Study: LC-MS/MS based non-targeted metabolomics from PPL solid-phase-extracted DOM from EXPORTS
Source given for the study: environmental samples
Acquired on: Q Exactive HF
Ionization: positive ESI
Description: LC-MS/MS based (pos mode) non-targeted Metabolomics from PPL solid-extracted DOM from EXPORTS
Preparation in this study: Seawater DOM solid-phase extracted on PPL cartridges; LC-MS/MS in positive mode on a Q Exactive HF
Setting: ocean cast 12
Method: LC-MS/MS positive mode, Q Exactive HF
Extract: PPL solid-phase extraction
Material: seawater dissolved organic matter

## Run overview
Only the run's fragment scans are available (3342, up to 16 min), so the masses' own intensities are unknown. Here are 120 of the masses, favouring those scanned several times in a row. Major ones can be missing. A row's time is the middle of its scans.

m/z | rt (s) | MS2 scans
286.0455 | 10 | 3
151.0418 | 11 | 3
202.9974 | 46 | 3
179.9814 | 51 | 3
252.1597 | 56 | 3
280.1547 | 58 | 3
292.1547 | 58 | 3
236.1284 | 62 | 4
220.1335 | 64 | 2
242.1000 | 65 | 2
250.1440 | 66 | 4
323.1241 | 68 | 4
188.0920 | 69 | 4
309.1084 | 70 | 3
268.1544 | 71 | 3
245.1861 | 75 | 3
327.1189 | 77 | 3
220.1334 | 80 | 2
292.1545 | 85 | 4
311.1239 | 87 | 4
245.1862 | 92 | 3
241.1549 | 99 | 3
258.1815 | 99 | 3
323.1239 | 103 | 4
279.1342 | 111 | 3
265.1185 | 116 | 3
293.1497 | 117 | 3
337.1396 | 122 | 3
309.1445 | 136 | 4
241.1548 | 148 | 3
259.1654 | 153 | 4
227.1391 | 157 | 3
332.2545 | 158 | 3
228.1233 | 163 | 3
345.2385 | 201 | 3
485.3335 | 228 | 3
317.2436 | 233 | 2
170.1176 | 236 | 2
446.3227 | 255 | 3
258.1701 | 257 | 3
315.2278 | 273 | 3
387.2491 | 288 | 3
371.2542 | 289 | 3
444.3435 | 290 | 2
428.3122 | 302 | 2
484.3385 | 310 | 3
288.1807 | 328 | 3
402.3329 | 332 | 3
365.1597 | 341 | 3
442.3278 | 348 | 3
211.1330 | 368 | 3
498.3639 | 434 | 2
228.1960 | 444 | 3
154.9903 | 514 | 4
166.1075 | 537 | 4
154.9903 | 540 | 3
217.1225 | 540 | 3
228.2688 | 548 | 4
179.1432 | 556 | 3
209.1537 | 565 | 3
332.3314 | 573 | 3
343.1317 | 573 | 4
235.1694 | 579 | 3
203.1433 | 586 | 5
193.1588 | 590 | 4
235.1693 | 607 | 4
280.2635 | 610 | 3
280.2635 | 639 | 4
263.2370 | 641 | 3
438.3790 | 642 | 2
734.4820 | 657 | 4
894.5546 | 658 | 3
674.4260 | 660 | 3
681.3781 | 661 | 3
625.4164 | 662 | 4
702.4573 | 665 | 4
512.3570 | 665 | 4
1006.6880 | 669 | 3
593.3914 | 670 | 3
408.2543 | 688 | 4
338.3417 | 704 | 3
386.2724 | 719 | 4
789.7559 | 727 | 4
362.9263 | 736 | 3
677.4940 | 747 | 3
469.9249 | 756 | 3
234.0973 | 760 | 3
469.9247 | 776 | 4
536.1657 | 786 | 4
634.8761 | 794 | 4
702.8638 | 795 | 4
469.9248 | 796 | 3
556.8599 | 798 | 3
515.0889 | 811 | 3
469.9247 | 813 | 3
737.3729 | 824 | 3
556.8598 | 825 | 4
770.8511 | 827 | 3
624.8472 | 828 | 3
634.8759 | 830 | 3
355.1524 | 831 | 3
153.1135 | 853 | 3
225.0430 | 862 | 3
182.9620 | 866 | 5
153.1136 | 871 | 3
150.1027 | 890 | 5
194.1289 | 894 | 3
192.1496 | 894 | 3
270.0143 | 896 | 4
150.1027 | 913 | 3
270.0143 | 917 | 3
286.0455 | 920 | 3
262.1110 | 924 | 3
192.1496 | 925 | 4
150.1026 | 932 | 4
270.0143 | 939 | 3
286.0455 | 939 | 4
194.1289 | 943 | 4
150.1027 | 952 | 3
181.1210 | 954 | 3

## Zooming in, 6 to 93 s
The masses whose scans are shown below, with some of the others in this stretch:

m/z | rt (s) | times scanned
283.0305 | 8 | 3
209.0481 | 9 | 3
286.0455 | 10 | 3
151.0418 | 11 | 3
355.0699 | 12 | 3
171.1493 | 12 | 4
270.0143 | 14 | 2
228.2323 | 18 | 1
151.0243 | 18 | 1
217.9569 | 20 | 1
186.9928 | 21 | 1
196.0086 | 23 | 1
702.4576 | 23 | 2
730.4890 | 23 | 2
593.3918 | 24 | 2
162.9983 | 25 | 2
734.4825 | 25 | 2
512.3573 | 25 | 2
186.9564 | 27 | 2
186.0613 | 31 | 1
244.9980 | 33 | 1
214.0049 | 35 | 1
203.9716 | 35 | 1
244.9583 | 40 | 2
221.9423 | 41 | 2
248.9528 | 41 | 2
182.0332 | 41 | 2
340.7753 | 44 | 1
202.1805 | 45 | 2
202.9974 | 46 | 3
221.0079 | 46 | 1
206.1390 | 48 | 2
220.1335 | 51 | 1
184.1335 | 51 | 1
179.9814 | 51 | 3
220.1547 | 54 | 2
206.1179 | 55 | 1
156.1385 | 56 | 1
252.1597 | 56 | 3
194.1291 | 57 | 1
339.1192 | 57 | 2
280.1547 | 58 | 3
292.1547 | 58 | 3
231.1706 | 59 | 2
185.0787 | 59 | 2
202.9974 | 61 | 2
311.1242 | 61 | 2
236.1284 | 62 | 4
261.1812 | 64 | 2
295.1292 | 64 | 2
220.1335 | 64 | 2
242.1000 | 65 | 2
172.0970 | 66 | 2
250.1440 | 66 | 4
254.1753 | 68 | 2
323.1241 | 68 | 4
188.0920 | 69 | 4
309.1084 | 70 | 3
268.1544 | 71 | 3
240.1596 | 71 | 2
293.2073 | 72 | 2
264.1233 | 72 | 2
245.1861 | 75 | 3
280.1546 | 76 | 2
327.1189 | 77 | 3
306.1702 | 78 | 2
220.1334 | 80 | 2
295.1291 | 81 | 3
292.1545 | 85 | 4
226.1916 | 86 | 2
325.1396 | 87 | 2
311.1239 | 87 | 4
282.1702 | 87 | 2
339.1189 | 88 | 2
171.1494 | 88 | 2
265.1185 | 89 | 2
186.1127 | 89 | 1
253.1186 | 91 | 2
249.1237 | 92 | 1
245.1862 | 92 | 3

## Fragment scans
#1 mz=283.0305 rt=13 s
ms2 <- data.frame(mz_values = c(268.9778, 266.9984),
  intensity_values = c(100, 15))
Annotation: Reads as inorganic or metal-containing ion. (p = 0.80)

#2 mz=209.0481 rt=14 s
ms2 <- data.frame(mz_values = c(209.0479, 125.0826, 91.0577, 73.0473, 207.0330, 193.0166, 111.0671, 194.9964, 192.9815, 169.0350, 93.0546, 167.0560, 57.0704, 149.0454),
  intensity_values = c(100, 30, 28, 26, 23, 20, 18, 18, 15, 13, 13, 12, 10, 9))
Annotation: Reads as metal adduct ion. (p = 0.97)

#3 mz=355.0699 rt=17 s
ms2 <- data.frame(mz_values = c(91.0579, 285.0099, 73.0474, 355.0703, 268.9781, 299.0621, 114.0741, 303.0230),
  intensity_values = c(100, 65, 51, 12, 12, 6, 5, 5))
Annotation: Reads as siloxane background ion. (p = 0.95)

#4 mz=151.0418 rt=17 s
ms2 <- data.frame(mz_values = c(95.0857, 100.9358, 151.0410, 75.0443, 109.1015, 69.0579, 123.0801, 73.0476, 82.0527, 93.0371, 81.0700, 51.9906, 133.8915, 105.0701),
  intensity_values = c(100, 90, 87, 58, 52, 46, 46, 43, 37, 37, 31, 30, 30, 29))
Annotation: By mass alone: 75.0443 C3H7O2+.

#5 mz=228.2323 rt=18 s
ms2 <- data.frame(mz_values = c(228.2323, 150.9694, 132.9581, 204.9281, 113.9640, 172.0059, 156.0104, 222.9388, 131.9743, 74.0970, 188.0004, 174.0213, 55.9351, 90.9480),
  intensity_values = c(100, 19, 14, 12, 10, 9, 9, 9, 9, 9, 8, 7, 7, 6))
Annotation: By mass alone: 74.0970 C4H12N+.

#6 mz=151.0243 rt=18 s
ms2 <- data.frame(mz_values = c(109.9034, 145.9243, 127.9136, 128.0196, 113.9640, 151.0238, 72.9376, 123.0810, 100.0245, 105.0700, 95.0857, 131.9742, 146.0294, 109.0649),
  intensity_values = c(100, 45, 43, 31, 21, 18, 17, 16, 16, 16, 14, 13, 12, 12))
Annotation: Not annotated.

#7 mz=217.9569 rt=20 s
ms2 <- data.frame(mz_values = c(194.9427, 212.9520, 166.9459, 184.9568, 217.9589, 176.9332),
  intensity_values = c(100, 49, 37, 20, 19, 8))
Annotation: Reads as inorganic or metal-containing ion. (p = 0.80)

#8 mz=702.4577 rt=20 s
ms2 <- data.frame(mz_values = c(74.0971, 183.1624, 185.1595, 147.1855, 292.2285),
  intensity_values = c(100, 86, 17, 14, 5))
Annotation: By mass alone: 74.0971 C4H12N+. Candidate ion formulas, none certain: C40H64NO9+ 0.49.

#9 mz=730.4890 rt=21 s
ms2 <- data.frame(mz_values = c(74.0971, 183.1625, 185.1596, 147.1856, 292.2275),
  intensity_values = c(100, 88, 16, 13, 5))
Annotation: By mass alone: 74.0971 C4H12N+. Candidate ion formulas, none certain: C42H68NO9+ 0.47.

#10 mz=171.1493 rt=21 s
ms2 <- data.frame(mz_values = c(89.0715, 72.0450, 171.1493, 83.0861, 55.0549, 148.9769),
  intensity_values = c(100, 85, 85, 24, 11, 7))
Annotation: C9H19N2O+; most likely C9H18N2O as [M+H]+. No structure assigned. (p = 0.90).
Peaks: 55.0549 C4H7+ | 72.0450 C3H6NO+ | 83.0861 C6H11+ | 89.0715 C3H9N2O+ | 171.1493 C9H19N2O+ precursor
Ranked candidates for C9H18N2O [M+H]+: 3-Cyclohexyl-1,1-dimethylurea, CN(C)C(=O)NC1CCCCC1: 14% | other: 86%

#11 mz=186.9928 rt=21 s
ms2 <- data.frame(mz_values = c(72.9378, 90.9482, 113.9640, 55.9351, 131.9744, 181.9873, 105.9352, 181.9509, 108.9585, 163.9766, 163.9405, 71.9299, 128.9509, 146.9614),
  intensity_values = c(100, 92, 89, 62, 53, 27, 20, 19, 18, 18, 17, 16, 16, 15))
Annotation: Reads as inorganic or metal-containing ion. (p = 0.80)

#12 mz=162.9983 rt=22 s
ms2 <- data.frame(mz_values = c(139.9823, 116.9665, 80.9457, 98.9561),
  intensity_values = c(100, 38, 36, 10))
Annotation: Reads as inorganic or metal-containing ion. (p = 0.80)

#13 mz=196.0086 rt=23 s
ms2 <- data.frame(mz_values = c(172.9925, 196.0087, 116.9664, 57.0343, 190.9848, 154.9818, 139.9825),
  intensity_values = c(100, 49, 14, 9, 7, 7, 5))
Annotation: Reads as inorganic or metal-containing ion. (p = 0.80)

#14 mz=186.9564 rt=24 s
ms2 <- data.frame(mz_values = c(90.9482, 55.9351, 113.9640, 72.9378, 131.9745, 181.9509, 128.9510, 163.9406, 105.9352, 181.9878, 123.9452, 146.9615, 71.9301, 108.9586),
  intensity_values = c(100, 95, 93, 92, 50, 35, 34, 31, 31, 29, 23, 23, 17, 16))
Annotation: Reads as inorganic or metal-containing ion. (p = 0.80)

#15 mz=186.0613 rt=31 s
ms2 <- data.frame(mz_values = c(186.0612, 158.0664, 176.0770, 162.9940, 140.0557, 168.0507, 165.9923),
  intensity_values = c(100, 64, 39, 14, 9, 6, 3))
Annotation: Mass differences fit H2O to 168.0507, CO to 158.0664, CH2O2 to 140.0557.

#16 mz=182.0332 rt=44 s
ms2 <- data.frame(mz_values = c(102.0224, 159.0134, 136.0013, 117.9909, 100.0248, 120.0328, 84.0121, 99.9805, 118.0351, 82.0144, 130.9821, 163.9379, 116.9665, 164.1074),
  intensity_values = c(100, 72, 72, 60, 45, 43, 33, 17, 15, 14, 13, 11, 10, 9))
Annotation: Unknown.

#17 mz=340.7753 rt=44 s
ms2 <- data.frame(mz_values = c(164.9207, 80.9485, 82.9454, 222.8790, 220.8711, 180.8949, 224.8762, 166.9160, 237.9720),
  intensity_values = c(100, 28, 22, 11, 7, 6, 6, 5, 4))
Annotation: Reads as inorganic or metal-containing ion. (p = 0.80)

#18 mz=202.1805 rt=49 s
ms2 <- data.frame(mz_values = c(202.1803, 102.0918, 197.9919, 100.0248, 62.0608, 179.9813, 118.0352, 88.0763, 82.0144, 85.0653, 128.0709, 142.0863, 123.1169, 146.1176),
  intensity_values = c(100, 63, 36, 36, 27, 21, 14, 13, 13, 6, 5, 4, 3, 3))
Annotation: C11H24NO2+; most likely C11H23NO2 as [M+H]+. No structure assigned.

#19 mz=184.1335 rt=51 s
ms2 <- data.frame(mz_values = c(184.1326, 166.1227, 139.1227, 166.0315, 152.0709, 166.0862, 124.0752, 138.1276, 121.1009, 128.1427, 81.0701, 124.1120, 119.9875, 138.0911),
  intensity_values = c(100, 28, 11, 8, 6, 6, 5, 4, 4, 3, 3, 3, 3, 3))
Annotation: C10H18NO2+; most likely C10H17NO2 as [M+H]+. No structure assigned. (p = 0.71).
Peaks: 81.0701 C6H9+ | 121.1009 C9H13+ | 124.0752 C7H10NO+ | 124.1120 C8H14N+ | 138.0911 C8H12NO+ | 138.1276 C9H16N+ | 166.1227 C10H16NO+ | 184.1326 C10H18NO2+ precursor

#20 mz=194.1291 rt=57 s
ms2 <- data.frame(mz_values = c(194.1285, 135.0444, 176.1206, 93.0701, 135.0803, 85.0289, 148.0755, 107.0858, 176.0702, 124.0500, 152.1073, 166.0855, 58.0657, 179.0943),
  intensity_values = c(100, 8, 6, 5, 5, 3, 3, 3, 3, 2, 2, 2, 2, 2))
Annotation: Ion formula probably C10H16N3O+.

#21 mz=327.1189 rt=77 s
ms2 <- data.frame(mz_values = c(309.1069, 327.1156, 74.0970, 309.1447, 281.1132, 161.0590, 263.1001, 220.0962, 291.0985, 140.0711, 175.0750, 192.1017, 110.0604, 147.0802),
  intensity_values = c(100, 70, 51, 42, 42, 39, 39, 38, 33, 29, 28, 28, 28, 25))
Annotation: Ion formula probably C14H19N2O7+. A better scan would help confirm this. (p = 0.82).
Peaks: 74.0970 C4H12N+ | 110.0604 C6H8NO+ | 140.0711 C7H10NO2+ | 147.0802 C10H11O+ | 175.0750 C11H11O2+ | 192.1017 C11H14NO2+ | 281.1132 C13H17N2O5+ | 291.0985 C14H15N2O5+
Ranked candidates for C14H18N2O7 [M+H]+: Humilixanthin, O=C(O)C1=CC(=CC=NC(CCCO)C(=O)O)CC(C(=O)O)N1: 15% | other: 85%

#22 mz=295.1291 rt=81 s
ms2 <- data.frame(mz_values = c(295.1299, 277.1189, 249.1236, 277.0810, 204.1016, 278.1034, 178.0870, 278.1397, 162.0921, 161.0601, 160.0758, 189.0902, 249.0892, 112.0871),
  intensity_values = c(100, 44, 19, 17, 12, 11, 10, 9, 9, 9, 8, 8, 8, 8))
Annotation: C14H19N2O5+; most likely C14H18N2O5 as [M+H]+. No structure assigned. (p = 0.71).
Peaks: 160.0758 C10H10NO+ | 161.0601 C10H9O2+ | 162.0921 C10H12NO+ | 178.0870 C10H12NO2+ | 249.1236 C13H17N2O3+ | 277.1189 C14H17N2O4+ | 278.1034 C14H16NO5+ | 295.1299 C14H19N2O5+ precursor
Ranked candidates for C14H18N2O5 [M+H]+: NC(=O)CCC(NC(Cc1ccccc1)C(=O)O)C(=O)O: 45% | Aspartame, COC(=O)C(Cc1ccccc1)NC(=O)C(N)CC(=O)O: 5% | NC(=O)CCC(C(=O)O)N1C(=O)C2C3CCC(C3)C2C1=O: 4% | other: 46%

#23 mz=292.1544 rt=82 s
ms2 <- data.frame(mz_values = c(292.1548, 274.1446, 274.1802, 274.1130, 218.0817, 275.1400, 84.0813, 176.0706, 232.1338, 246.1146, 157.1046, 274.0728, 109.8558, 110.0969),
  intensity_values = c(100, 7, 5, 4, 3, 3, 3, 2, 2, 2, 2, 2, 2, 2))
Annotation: Ion formula probably C16H22NO4+. (p = 0.80).
Peaks: 84.0813 C5H10N+ | 110.0969 C7H12N+ | 176.0706 C10H10NO2+ | 218.0817 C12H12NO3+ | 232.1338 C14H18NO2+ | 274.1446 C16H20NO3+ | 292.1548 C16H22NO4+ precursor

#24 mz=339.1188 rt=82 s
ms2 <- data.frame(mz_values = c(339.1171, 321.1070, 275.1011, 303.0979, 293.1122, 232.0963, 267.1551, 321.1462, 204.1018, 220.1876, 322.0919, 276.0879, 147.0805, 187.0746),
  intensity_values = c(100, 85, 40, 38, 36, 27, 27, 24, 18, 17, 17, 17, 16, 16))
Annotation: Mass differences fit 2 H2O to 303.0979. By mass alone: 147.0805 C10H11O+.

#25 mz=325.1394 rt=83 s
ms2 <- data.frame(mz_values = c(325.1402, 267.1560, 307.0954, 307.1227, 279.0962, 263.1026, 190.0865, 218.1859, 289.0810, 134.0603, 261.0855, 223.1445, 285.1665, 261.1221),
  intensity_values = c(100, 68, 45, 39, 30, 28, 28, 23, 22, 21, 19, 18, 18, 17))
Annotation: Ion formula probably C15H21N2O6+.

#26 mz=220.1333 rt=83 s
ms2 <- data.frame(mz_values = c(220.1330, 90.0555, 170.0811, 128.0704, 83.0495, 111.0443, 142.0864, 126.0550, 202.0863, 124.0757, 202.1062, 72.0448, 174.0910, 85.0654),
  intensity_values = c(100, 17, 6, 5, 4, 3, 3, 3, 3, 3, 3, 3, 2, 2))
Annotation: C13H18NO2+; most likely C13H17NO2 as [M+H]+. No structure assigned. (p = 0.76).
Peaks: 72.0448 C3H6NO+ | 83.0495 C5H7O+ | 85.0654 C5H9O+ | 90.0555 C3H8NO2+ | 111.0443 C6H7O2+ | 124.0757 C7H10NO+ | 126.0550 C6H8NO2+ | 128.0704 C6H10NO2+ | 142.0864 C7H12NO2+ | 174.0910 C11H12NO+ | 220.1330 C13H18NO2+ precursor

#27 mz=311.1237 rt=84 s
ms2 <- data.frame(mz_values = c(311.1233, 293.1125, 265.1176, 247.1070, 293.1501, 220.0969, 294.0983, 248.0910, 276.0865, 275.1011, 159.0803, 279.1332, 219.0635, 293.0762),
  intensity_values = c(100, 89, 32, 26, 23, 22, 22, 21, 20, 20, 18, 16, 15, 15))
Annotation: Ion formula probably C14H19N2O6+.

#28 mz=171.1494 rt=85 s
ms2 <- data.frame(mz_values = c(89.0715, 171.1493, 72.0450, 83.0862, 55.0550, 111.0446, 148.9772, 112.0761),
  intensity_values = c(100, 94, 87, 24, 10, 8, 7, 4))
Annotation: C9H19N2O+; most likely C9H18N2O as [M+H]+. No structure assigned. (p = 0.89).
Peaks: 55.0550 C4H7+ | 72.0450 C3H6NO+ | 83.0862 C6H11+ | 89.0715 C3H9N2O+ | 112.0761 C6H10NO+ | 171.1493 C9H19N2O+ precursor
Ranked candidates for C9H18N2O [M+H]+: 3-Cyclohexyl-1,1-dimethylurea, CN(C)C(=O)NC1CCCCC1: 14% | other: 86%

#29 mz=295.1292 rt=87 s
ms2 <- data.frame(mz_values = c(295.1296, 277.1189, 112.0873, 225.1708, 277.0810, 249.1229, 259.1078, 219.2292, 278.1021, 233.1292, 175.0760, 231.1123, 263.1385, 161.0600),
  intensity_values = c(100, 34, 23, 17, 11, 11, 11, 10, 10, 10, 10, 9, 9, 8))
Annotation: C14H19N2O5+; most likely C14H18N2O5 as [M+H]+. No structure assigned. (p = 0.87).
Peaks: 161.0600 C10H9O2+ | 175.0760 C11H11O2+ | 233.1292 C13H17N2O2+ | 259.1078 C14H15N2O3+ | 277.1189 C14H17N2O4+ | 295.1296 C14H19N2O5+ precursor

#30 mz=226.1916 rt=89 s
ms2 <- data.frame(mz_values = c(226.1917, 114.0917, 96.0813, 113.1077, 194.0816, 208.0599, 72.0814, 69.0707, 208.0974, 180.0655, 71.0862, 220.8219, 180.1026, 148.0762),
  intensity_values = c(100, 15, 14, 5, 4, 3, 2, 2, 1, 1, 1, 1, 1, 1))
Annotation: C12H24N3O+; most likely C12H23N3O as [M+H]+. No structure assigned. A better scan would help confirm this. (p = 0.71).
Peaks: 69.0707 C5H9+ | 71.0862 C5H11+ | 72.0814 C4H10N+ | 96.0813 C6H10N+ | 113.1077 C6H13N2+ | 114.0917 C6H12NO+ | 226.1917 C12H24N3O+ precursor

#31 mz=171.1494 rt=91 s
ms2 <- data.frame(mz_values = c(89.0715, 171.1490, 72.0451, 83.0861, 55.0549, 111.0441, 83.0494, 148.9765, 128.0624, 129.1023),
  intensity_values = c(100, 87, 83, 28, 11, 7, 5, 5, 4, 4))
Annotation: C9H19N2O+; most likely C9H18N2O as [M+H]+. No structure assigned. (p = 0.88).
Peaks: 55.0549 C4H7+ | 72.0451 C3H6NO+ | 83.0494 C5H7O+ | 83.0861 C6H11+ | 89.0715 C3H9N2O+ | 129.1023 C6H13N2O+ | 171.1490 C9H19N2O+ precursor
Ranked candidates for C9H18N2O [M+H]+: 3-Cyclohexyl-1,1-dimethylurea, CN(C)C(=O)NC1CCCCC1: 14% | other: 86%

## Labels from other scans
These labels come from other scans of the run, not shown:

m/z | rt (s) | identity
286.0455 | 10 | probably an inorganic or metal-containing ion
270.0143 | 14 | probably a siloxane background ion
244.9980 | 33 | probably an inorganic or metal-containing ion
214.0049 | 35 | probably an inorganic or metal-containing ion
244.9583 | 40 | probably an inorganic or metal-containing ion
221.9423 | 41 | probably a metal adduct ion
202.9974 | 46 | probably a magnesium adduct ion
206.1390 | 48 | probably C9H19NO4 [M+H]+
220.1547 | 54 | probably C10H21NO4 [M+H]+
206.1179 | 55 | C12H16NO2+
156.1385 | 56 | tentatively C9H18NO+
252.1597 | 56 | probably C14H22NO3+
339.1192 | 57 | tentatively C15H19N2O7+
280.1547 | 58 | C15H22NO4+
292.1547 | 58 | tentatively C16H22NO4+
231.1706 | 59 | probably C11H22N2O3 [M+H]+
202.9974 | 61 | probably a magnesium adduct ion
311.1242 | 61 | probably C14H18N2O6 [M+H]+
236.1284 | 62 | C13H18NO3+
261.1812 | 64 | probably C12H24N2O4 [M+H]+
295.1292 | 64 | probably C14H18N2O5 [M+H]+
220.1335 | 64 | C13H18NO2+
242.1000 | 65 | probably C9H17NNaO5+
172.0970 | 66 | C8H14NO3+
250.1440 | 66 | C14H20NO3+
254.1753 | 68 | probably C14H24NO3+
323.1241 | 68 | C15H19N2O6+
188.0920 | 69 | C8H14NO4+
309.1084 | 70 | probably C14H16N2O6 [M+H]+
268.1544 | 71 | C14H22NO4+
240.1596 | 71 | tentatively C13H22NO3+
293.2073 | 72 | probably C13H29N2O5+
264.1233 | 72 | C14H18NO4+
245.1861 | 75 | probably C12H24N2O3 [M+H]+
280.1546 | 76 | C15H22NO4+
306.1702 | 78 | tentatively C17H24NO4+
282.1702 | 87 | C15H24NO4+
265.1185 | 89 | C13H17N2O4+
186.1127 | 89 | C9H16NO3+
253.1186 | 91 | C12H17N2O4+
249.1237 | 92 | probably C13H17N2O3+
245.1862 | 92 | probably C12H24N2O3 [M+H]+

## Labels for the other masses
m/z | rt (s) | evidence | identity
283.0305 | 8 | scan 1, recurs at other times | probably an inorganic or metal-containing ion (perhaps background, or a peak's tail)
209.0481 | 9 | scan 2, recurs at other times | probably a metal adduct ion (perhaps background, or a peak's tail)
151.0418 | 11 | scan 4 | unknown
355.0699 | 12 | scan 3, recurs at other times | probably a siloxane background ion (perhaps background, or a peak's tail)
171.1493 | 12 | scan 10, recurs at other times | probably C9H18N2O [M+H]+ (perhaps background, or a peak's tail)
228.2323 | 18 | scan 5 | unknown
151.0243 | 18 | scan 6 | unknown
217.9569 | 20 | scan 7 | probably an inorganic or metal-containing ion
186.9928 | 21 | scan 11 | probably an inorganic or metal-containing ion
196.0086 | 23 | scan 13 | probably an inorganic or metal-containing ion
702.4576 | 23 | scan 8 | unknown
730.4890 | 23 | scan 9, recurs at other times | unknown (perhaps background, or a peak's tail)
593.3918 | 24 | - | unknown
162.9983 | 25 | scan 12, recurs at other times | probably an inorganic or metal-containing ion (perhaps background, or a peak's tail)
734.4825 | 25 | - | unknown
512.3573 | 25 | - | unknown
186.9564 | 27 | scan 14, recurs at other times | probably an inorganic or metal-containing ion (perhaps background, or a peak's tail)
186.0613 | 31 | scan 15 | unknown
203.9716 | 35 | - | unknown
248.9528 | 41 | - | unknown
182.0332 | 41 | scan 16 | unknown
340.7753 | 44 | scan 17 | probably an inorganic or metal-containing ion
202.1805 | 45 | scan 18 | probably C11H23NO2 [M+H]+
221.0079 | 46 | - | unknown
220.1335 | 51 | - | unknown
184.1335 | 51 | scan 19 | probably C10H17NO2 [M+H]+
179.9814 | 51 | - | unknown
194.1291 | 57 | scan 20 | tentatively C10H16N3O+
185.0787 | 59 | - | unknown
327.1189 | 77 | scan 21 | tentatively C14H19N2O7+
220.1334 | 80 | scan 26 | probably C13H17NO2 [M+H]+
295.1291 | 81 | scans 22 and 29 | probably C14H18N2O5 [M+H]+
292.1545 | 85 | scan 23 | tentatively C16H22NO4+
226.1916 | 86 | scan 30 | probably C12H23N3O [M+H]+
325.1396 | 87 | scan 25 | tentatively C15H21N2O6+
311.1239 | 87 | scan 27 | tentatively C14H19N2O6+
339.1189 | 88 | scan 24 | unknown
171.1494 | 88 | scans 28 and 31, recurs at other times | probably C9H18N2O [M+H]+ (perhaps background, or a peak's tail)